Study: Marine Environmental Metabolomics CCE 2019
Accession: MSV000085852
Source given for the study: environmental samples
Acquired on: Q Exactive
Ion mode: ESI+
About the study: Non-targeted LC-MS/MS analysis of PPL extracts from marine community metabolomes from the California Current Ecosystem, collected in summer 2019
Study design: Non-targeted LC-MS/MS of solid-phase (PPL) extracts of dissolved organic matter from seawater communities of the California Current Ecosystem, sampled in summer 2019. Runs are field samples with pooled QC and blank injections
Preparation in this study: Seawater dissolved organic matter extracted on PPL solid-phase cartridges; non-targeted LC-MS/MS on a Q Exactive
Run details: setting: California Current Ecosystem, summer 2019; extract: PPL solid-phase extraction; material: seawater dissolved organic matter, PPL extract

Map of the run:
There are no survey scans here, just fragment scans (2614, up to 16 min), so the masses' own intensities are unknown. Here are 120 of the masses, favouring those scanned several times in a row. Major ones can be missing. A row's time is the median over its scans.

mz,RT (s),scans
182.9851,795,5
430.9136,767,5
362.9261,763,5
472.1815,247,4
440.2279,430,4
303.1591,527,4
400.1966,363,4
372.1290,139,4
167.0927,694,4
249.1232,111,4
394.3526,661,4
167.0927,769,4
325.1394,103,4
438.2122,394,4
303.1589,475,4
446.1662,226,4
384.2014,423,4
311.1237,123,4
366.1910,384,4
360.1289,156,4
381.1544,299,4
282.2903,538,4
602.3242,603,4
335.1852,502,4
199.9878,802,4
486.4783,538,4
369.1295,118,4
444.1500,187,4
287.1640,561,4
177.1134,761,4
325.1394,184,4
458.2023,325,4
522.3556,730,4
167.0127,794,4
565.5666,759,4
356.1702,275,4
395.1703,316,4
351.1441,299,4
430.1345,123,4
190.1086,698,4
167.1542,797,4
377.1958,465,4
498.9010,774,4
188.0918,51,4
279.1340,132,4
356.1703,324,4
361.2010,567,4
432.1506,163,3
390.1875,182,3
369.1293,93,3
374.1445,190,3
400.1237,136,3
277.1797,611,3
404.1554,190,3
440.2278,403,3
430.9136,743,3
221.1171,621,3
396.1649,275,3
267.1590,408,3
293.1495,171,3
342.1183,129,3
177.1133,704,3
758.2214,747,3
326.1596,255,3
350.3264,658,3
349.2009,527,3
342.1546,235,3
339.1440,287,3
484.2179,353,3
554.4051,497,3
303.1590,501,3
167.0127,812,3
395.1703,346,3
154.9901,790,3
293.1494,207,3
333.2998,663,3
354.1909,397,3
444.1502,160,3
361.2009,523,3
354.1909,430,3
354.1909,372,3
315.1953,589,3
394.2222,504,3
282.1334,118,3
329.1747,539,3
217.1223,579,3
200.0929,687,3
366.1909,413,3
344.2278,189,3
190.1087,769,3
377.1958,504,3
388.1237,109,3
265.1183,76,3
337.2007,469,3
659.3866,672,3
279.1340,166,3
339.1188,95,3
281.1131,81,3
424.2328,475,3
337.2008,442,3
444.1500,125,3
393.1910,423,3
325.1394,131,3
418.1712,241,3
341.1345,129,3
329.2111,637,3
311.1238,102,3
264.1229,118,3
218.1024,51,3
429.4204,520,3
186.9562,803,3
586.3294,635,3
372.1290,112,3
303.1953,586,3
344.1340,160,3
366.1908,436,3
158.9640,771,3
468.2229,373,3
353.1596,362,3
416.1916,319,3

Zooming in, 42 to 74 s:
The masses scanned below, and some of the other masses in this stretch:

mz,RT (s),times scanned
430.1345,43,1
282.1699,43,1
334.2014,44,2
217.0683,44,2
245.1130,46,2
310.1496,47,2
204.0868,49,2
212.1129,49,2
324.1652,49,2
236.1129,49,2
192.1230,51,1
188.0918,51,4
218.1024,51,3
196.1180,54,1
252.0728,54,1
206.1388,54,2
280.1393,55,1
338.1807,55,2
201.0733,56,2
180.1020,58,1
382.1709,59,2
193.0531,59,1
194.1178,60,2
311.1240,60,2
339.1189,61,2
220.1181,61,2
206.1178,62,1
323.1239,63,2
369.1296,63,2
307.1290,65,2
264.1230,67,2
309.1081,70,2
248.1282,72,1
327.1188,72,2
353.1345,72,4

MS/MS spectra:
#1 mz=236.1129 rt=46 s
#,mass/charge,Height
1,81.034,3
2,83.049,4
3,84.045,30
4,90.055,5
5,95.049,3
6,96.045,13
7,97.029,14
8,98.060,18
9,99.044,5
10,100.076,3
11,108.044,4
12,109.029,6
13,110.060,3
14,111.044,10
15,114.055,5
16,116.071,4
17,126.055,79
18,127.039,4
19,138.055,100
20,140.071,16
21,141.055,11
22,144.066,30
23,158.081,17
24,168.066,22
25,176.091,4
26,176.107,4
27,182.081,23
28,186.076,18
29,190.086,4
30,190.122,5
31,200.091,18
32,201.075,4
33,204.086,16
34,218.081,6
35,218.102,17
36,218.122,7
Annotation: Likely Methyl 2-acetamido-2-deoxy-glucopyranoside, COC1OC(CO)C(O)C(O)C1NC(C)=O or a close isomer (C9H17NO6, [M+H]+).
Peak assignments: 83.049: C5H7O+ loss of C4H11NO5; 84.045: C4H6NO+ loss of C5H12O5; 90.055: C3H8NO2+ loss of C6H10O4; 96.045: C5H6NO+; 97.029: C5H5O2+; 98.060: C5H8NO+ loss of C4H10O5; 99.044: C5H7O2+ loss of C4H11NO4; 108.044: C6H6NO+; 109.029: C6H5O2+; 111.044: C6H7O2+; 114.055: C5H8NO2+ loss of C4H10O4; 126.055: C6H8NO2+; 138.055: C7H8NO2+; 140.071: C7H10NO2+; 141.055: C7H9O3+; 144.066: C6H10NO3+ loss of C3H8O3; 158.081: C7H12NO3+ loss of C2H6O3; 168.066: C8H10NO3+; 176.091: C7H14NO4+ loss of C2H4O2; 182.081: C9H12NO3+ loss of 3 H2O; 186.076: C8H12NO4+; 204.086: C8H14NO5+ loss of CH4O

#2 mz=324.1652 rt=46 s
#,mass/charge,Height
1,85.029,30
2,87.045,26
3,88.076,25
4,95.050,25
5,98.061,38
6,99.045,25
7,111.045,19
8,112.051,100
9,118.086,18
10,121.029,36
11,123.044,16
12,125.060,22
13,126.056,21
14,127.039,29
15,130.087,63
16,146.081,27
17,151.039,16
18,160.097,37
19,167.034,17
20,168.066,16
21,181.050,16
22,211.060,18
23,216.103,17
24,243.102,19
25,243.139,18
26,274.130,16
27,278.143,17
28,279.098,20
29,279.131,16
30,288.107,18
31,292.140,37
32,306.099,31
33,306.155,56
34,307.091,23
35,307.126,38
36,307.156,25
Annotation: Likely formula C13H25NO8 ([M+H]+, ion C13H26NO8+). A better scan would help confirm this.
Peak assignments: 85.029: C4H5O2+; 87.045: C4H7O2+; 88.076: C4H10NO+; 95.050: C6H7O+; 98.061: C5H8NO+; 99.045: C5H7O2+; 111.045: C6H7O2+; 118.086: C5H12NO2+; 121.029: C7H5O2+; 123.044: C7H7O2+; 125.060: C7H9O2+; 126.056: C6H8NO2+; 127.039: C6H7O3+; 130.087: C6H12NO2+ loss of C7H14O6; 146.081: C6H12NO3+ loss of C7H14O5; 151.039: C8H7O3+; 160.097: C7H14NO3+ loss of C6H12O5; 167.034: C8H7O4+; 168.066: C8H10NO3+; 211.060: C10H11O5+; 274.130: C12H20NO6+; 292.140: C12H22NO7+ loss of CH4O; 306.155: C13H24NO7+ loss of H2O

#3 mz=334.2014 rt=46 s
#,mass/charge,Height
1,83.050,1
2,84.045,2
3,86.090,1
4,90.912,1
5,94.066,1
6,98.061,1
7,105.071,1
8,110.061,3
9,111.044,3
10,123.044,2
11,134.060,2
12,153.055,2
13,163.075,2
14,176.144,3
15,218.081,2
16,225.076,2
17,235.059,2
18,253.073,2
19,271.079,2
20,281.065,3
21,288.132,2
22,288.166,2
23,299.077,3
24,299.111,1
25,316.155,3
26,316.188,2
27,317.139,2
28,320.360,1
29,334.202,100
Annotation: Tentative composition C19H28NO4+.

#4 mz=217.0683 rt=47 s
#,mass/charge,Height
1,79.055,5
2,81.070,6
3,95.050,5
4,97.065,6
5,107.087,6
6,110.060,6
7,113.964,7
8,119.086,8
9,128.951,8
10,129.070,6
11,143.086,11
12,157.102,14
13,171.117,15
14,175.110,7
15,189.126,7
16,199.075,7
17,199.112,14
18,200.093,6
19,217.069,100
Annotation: Tentative composition C7H14NaO6+. A better scan would help confirm this.

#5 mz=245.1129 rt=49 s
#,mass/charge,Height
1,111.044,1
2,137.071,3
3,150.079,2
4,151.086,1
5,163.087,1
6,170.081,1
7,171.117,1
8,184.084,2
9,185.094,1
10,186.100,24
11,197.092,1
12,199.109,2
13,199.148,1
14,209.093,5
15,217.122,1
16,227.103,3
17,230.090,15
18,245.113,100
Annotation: [M+H]+ of C10H16N2O5, probably Palythine, COC1=C(NCC(=O)O)CC(O)(CO)CC1=N.
Peak assignments: 137.071: C7H9N2O+ loss of C3H8O4; 151.086: C8H11N2O+ loss of C2H6O4; 170.081: C8H12NO3+ loss of C2H5NO2; 197.092: C9H13N2O3+ loss of CH4O2; 199.109: C9H15N2O3+ loss of CH2O2; 209.093: C10H13N2O3+ loss of 2 H2O; 227.103: C10H15N2O4+ loss of H2O; 230.090: C9H14N2O5+•; 245.113: C10H17N2O5+ (precursor)
Chance of each structure for C10H16N2O5 [M+H]+: Palythine, COC1=C(NCC(=O)O)CC(O)(CO)CC1=N 0.79; other 0.21

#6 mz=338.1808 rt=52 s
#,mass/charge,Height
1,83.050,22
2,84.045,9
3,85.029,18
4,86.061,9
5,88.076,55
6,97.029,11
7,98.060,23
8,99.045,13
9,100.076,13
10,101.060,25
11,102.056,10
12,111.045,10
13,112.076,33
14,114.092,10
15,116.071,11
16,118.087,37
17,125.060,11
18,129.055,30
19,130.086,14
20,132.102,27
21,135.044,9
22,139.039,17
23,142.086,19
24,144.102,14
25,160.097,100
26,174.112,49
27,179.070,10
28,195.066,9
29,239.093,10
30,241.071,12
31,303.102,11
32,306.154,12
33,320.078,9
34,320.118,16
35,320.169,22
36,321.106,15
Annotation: Likely formula C14H27NO8 ([M+H]+, ion C14H28NO8+).
Peak assignments: 83.050: C5H7O+; 84.045: C4H6NO+; 85.029: C4H5O2+; 86.061: C4H8NO+; 88.076: C4H10NO+; 97.029: C5H5O2+; 98.060: C5H8NO+; 99.045: C5H7O2+; 100.076: C5H10NO+; 101.060: C5H9O2+; 102.056: C4H8NO2+; 111.045: C6H7O2+; 112.076: C6H10NO+; 114.092: C6H12NO+; 116.071: C5H10NO2+; 118.087: C5H12NO2+; 125.060: C7H9O2+; 129.055: C6H9O3+; 130.086: C6H12NO2+; 132.102: C6H14NO2+; 135.044: C8H7O2+; 139.039: C7H7O3+; 142.086: C7H12NO2+ loss of C7H16O6; 144.102: C7H14NO2+ loss of C7H14O6; 160.097: C7H14NO3+ loss of C7H14O5; 174.112: C8H16NO3+ loss of C6H12O5; 179.070: C10H11O3+; 239.093: C12H15O5+

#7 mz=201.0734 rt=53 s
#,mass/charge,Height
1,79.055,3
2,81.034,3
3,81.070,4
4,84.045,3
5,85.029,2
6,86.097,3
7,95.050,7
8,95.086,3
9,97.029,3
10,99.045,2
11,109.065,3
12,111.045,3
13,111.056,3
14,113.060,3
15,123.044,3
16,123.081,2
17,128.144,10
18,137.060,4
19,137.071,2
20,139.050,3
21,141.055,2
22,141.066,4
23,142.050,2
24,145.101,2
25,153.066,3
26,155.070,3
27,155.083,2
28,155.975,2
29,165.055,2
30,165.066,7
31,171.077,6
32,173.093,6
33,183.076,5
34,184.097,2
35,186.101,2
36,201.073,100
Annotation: Low-mass fragments fit 171.077 C7H11N2O3+, 153.066 C7H9N2O2+, 142.050 C6H8NO3+, 141.066 C6H9N2O2+, 139.050 C6H7N2O2+, 111.056 C5H7N2O+, 84.045 C4H6NO+.

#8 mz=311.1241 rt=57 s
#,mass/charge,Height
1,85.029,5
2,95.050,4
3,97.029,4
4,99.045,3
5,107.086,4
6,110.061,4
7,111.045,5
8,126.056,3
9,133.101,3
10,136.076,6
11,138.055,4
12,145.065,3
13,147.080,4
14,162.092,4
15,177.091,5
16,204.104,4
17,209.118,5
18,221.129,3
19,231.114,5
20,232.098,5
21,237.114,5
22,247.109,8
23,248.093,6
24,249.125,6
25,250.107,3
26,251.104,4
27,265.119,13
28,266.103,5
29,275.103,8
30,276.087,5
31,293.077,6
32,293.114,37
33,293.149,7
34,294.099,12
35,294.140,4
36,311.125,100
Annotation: Likely formula C14H18N2O6 ([M+H]+, ion C14H19N2O6+).
Peak assignments: 85.029: C4H5O2+; 95.050: C6H7O+; 97.029: C5H5O2+; 99.045: C5H7O2+; 107.086: C8H11+; 110.061: C6H8NO+; 111.045: C6H7O2+; 126.056: C6H8NO2+ loss of C8H11NO4; 136.076: C8H10NO+ loss of C6H9NO5; 138.055: C7H8NO2+ loss of C7H11NO4; 145.065: C10H9O+ loss of C4H10N2O5; 147.080: C10H11O+ loss of C4H8N2O5; 162.092: C10H12NO+ loss of C4H7NO5; 177.091: C11H13O2+ loss of C3H6N2O4; 204.104: C12H14NO2+ loss of C2H5NO4; 209.118: C12H17O3+ loss of C2H2N2O3; 221.129: C12H17N2O2+ loss of C2H2O4; 231.114: C13H15N2O2+ loss of CH4O4; 232.098: C13H14NO3+ loss of CH5NO3; 237.114: C13H17O4+ loss of CH2N2O2; 247.109: C13H15N2O3+ loss of CH2O2 + H2O; 248.093: C13H14NO4+ loss of CH5NO2; 249.125: C13H17N2O3+ loss of CH2O3; 251.104: C12H15N2O4+ loss of C2H4O2; 265.119: C13H17N2O4+ loss of CH2O2; 266.103: C13H16NO5+ loss of CH3NO; 275.103: C14H15N2O4+ loss of 2 H2O; 276.087: C14H14NO5+ loss of H2O + NH3; 293.114: C14H17N2O5+ loss of H2O; 311.125: C14H19N2O6+ (precursor)

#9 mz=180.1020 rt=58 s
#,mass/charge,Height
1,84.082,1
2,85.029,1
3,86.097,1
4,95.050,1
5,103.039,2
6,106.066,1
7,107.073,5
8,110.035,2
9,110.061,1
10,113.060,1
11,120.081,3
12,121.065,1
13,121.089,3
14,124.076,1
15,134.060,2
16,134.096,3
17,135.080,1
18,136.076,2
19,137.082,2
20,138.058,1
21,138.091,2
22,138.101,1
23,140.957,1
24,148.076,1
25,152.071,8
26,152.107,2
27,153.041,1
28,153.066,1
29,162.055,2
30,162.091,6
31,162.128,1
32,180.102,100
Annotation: Ion formula C10H14NO2+; adduct and structure open.
Peak assignments: 84.082: C5H10N+ loss of C5H4O2; 85.029: C4H5O2+ loss of C6H9N; 95.050: C6H7O+ loss of C4H7NO; 106.066: C7H8N+ loss of C3H6O2; 107.073: C7H9N+•; 110.061: C6H8NO+ loss of C4H6O; 113.060: C6H9O2+ loss of C4H5N; 120.081: C8H10N+ loss of C2H4O2; 121.065: C8H9O+ loss of C2H5NO; 121.089: C8H11N+•; 124.076: C7H10NO+ loss of C3H4O; 134.060: C8H8NO+ loss of C2H6O; 134.096: C9H12N+ loss of CH2O2; 136.076: C8H10NO+ loss of C2H4O; 138.091: C8H12NO+ loss of C2H2O; 148.076: C9H10NO+ loss of CH4O; 152.071: C8H10NO2+ loss of C2H4; 152.107: C9H14NO+ loss of CO; 162.091: C10H12NO+ loss of H2O; 180.102: C10H14NO2+ (precursor)

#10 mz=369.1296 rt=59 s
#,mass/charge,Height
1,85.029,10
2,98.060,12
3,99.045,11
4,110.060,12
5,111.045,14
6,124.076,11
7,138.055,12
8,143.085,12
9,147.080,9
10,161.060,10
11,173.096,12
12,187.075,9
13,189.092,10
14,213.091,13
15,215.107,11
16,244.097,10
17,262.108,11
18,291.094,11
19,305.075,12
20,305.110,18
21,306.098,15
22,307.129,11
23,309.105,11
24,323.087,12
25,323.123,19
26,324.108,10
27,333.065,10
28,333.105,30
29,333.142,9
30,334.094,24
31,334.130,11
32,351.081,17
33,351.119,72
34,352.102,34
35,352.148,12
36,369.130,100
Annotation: Tentative composition C16H21N2O8+. A better scan would help confirm this.
Peak assignments: 85.029: C4H5O2+; 98.060: C5H8NO+; 99.045: C5H7O2+; 110.060: C6H8NO+; 111.045: C6H7O2+; 124.076: C7H10NO+; 138.055: C7H8NO2+; 143.085: C11H11+; 147.080: C10H11O+; 161.060: C10H9O2+; 173.096: C12H13O+ loss of C4H8N2O7; 187.075: C12H11O2+ loss of C4H10N2O6; 189.092: C12H13O2+ loss of C4H8N2O6; 215.107: C14H15O2+ loss of C2H6N2O6; 244.097: C14H14NO3+ loss of C2H7NO5; 262.108: C14H16NO4+ loss of C2H5NO4; 306.098: C15H16NO6+ loss of CH5NO2; 307.129: C15H19N2O5+ loss of CH2O3; 324.108: C15H18NO7+ loss of CH3NO; 334.094: C16H16NO7+ loss of H2O + NH3; 351.119: C16H19N2O7+ loss of H2O; 369.130: C16H21N2O8+ (precursor)

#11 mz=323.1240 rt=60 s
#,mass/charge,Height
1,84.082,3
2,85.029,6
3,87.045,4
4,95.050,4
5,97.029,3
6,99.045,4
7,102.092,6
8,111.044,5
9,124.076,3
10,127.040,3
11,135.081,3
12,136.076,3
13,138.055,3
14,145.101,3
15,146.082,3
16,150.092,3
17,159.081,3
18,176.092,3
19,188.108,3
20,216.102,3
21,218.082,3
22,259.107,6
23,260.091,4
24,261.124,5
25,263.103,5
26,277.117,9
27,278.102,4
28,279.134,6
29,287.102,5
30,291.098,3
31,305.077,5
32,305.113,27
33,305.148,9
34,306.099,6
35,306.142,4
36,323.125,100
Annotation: Ion formula C15H19N2O6+; adduct and structure open. A better scan would help confirm this.
Peak assignments: 84.082: C5H10N+; 85.029: C4H5O2+; 87.045: C4H7O2+; 95.050: C6H7O+; 97.029: C5H5O2+; 99.045: C5H7O2+; 102.092: C5H12NO+; 111.044: C6H7O2+; 124.076: C7H10NO+ loss of C8H9NO5; 127.040: C6H7O3+ loss of C9H12N2O3; 135.081: C9H11O+ loss of C6H8N2O5; 136.076: C8H10NO+ loss of C7H9NO5; 138.055: C7H8NO2+ loss of C8H11NO4; 146.082: C6H12NO3+ loss of C9H7NO3; 150.092: C9H12NO+ loss of C6H7NO5; 159.081: C11H11O+ loss of C4H8N2O5; 176.092: C7H14NO4+ loss of C8H5NO2; 188.108: C12H14NO+ loss of C3H5NO5; 216.102: C13H14NO2+ loss of C2H5NO4; 218.082: C12H12NO3+ loss of C3H7NO3; 261.124: C14H17N2O3+ loss of CH2O3; 263.103: C13H15N2O4+ loss of C2H4O2; 279.134: C14H19N2O4+ loss of CO2; 291.098: C14H15N2O5+ loss of CH4O; 305.113: C15H17N2O5+ loss of H2O; 306.099: C15H16NO6+ loss of NH3; 323.125: C15H19N2O6+ (precursor)

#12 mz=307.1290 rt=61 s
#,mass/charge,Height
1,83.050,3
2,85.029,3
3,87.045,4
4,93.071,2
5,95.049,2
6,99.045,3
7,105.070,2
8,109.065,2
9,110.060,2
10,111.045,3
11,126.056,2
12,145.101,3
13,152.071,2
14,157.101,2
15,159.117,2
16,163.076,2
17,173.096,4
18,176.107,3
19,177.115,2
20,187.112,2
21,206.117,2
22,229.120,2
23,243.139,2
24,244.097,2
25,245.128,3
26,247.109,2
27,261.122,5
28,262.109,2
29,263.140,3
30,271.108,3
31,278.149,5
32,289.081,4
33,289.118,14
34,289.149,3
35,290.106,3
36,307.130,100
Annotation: Tentative composition C15H19N2O5+.
Peak assignments: 83.050: C5H7O+; 85.029: C4H5O2+; 87.045: C4H7O2+; 93.071: C7H9+; 95.049: C6H7O+; 99.045: C5H7O2+; 105.070: C8H9+; 109.065: C7H9O+ loss of C8H10N2O4; 110.060: C6H8NO+ loss of C9H11NO4; 111.045: C6H7O2+ loss of C9H12N2O3; 126.056: C6H8NO2+ loss of C9H11NO3; 152.071: C8H10NO2+ loss of C7H9NO3; 157.101: C12H13+ loss of C3H6N2O5; 159.117: C12H15+ loss of C3H4N2O5; 163.076: C10H11O2+ loss of C5H8N2O3; 173.096: C12H13O+ loss of C3H6N2O4; 176.107: C11H14NO+ loss of C4H5NO4; 177.115: C11H15NO+•; 187.112: C13H15O+ loss of C2H4N2O4; 244.097: C14H14NO3+ loss of CH5NO2; 245.128: C14H17N2O2+ loss of CH2O3; 247.109: C13H15N2O3+ loss of C2H4O2; 263.140: C14H19N2O3+ loss of CO2; 271.108: C15H15N2O3+ loss of 2 H2O; 307.130: C15H19N2O5+ (precursor)

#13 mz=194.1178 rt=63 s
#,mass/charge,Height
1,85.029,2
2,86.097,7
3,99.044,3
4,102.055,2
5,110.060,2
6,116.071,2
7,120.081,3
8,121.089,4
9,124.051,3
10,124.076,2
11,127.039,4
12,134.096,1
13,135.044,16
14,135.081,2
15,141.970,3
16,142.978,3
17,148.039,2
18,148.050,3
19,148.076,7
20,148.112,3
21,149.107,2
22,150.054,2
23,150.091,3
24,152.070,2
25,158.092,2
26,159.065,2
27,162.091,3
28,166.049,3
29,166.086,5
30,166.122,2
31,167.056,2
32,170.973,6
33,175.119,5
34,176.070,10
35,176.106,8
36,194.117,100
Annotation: Likely formula C11H15NO2 ([M+H]+, ion C11H16NO2+).

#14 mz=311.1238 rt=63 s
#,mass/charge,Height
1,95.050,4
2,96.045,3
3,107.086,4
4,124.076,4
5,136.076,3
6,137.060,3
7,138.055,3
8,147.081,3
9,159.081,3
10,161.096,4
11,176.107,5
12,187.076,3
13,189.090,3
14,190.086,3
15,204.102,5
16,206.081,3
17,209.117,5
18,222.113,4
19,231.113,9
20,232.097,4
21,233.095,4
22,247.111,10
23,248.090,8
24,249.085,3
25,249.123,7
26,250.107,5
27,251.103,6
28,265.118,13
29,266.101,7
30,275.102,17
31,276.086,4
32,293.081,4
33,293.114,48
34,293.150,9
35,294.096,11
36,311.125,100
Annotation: Likely formula C14H18N2O6 ([M+H]+, ion C14H19N2O6+).
Peak assignments: 95.050: C6H7O+; 96.045: C5H6NO+; 107.086: C8H11+; 124.076: C7H10NO+ loss of C7H9NO5; 136.076: C8H10NO+ loss of C6H9NO5; 137.060: C8H9O2+ loss of C6H10N2O4; 138.055: C7H8NO2+ loss of C7H11NO4; 147.081: C10H11O+ loss of C4H8N2O5; 159.081: C11H11O+ loss of C3H8N2O5; 161.096: C11H13O+ loss of C3H6N2O5; 176.107: C11H14NO+ loss of C3H5NO5; 187.076: C12H11O2+ loss of C2H8N2O4; 190.086: C11H12NO2+ loss of C3H7NO4; 204.102: C12H14NO2+ loss of C2H5NO4; 206.081: C11H12NO3+ loss of C3H7NO3; 209.117: C12H17O3+ loss of C2H2N2O3; 222.113: C12H16NO3+ loss of C2H3NO3; 231.113: C13H15N2O2+ loss of CH4O4; 232.097: C13H14NO3+ loss of CH5NO3; 249.123: C13H17N2O3+ loss of CH2O3; 251.103: C12H15N2O4+ loss of C2H4O2; 265.118: C13H17N2O4+ loss of CH2O2; 293.114: C14H17N2O5+ loss of H2O; 311.125: C14H19N2O6+ (precursor)

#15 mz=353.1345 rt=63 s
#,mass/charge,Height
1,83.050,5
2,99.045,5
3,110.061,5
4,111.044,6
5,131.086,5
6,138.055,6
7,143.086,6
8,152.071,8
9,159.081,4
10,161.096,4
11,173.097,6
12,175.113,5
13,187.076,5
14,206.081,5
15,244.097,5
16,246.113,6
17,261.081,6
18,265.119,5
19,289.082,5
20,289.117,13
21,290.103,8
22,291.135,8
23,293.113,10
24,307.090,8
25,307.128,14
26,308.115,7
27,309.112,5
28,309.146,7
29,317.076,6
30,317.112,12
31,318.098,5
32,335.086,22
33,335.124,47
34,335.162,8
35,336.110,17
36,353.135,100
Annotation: Tentative composition C16H21N2O7+.
Peak assignments: 83.050: C5H7O+; 99.045: C5H7O2+; 110.061: C6H8NO+; 111.044: C6H7O2+; 131.086: C10H11+; 138.055: C7H8NO2+; 143.086: C11H11+; 152.071: C8H10NO2+; 159.081: C11H11O+ loss of C5H10N2O6; 161.096: C11H13O+ loss of C5H8N2O6; 173.097: C12H13O+ loss of C4H8N2O6; 187.076: C12H11O2+ loss of C4H10N2O5; 206.081: C11H12NO3+ loss of C5H9NO4; 244.097: C14H14NO3+ loss of C2H7NO4; 246.113: C14H16NO3+ loss of C2H5NO4; 265.119: C13H17N2O4+ loss of C3H4O3; 289.117: C12H19NO7+•; 290.103: C15H16NO5+ loss of CH5NO2; 291.135: C15H19N2O4+ loss of CH2O3; 293.113: C14H17N2O5+ loss of C2H4O2; 309.146: C15H21N2O5+ loss of CO2; 318.098: C16H16NO6+ loss of H2O + NH3; 335.124: C16H19N2O6+ loss of H2O; 353.135: C16H21N2O7+ (precursor)

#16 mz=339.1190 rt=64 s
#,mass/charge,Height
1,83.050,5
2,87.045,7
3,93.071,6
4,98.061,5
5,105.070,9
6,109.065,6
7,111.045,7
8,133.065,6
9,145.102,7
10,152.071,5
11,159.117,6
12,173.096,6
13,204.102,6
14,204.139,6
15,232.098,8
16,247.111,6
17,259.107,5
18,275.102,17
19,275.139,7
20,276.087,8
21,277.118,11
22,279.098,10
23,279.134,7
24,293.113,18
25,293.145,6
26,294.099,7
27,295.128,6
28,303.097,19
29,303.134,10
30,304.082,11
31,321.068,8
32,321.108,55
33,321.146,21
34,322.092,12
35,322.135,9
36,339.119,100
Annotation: Likely formula C15H18N2O7 ([M+H]+, ion C15H19N2O7+).
Peak assignments: 83.050: C5H7O+; 87.045: C4H7O2+; 93.071: C7H9+; 98.061: C5H8NO+; 105.070: C8H9+; 109.065: C7H9O+; 111.045: C6H7O2+; 133.065: C9H9O+; 152.071: C8H10NO2+ loss of C7H9NO5; 159.117: C12H15+ loss of C3H4N2O7; 173.096: C12H13O+ loss of C3H6N2O6; 204.102: C12H14NO2+ loss of C3H5NO5; 204.139: C13H18NO+ loss of C2HNO6; 232.098: C13H14NO3+ loss of C2H5NO4; 276.087: C14H14NO5+ loss of CH5NO2; 277.118: C14H17N2O4+ loss of CH2O3; 279.098: C13H15N2O5+ loss of C2H4O2; 294.099: C14H16NO6+ loss of CH3NO; 304.082: C15H14NO6+ loss of H2O + NH3; 321.108: C15H17N2O6+ loss of H2O; 339.119: C15H19N2O7+ (precursor)

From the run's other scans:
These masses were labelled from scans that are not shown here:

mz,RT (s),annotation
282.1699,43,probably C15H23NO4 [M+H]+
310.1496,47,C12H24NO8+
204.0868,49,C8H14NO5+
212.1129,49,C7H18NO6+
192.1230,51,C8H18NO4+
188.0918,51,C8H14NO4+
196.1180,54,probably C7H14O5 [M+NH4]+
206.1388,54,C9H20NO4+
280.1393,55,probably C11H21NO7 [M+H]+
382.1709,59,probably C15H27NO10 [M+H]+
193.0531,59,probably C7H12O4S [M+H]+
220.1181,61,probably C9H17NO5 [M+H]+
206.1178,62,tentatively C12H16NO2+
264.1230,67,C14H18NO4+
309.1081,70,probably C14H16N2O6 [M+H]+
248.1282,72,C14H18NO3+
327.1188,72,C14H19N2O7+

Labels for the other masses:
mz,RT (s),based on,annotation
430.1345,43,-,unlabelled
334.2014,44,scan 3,tentatively C19H28NO4+
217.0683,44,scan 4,tentatively C7H14NaO6+
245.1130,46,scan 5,"likely Palythine, C10H16N2O5 [M+H]+"
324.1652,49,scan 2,probably C13H25NO8 [M+H]+
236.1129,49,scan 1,"likely Methyl 2-acetamido-2-deoxy-glucopyranoside or an isomer, C9H17NO6 [M+H]+"
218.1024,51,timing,probably [M+H-H2O]+ of the molecule that gives 236.1129 (likely Methyl 2-acetamido-2-deoxy-glucopyranoside or an isomer)
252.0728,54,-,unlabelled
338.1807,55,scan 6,probably C14H27NO8 [M+H]+
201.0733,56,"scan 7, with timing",probably [M+Na]+ of the molecule that gives 196.1180 (C7H14O5)
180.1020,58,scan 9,C10H14NO2+
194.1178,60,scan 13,probably C11H15NO2 [M+H]+
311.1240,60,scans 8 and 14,probably C14H18N2O6 [M+H]+
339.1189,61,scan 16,probably C15H18N2O7 [M+H]+
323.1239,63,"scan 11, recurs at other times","probably C15H19N2O6+ (perhaps background, or a peak's tail)"
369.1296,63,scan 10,tentatively C16H21N2O8+
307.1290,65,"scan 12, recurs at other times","tentatively C15H19N2O5+ (perhaps background, or a peak's tail)"
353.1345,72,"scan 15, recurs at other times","tentatively C16H21N2O7+ (perhaps background, or a peak's tail)"

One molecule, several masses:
- At 49 s, 2 masses probably come from one molecule, likely Methyl 2-acetamido-2-deoxy-glucopyranoside or an isomer (C9H17NO6): 236.1129 [M+H]+ and 218.1024 [M+H-H2O]+.
- At 54 s, 2 masses probably come from one molecule, C7H14O5: 196.1180 [M+NH4]+ and 201.0733 [M+Na]+.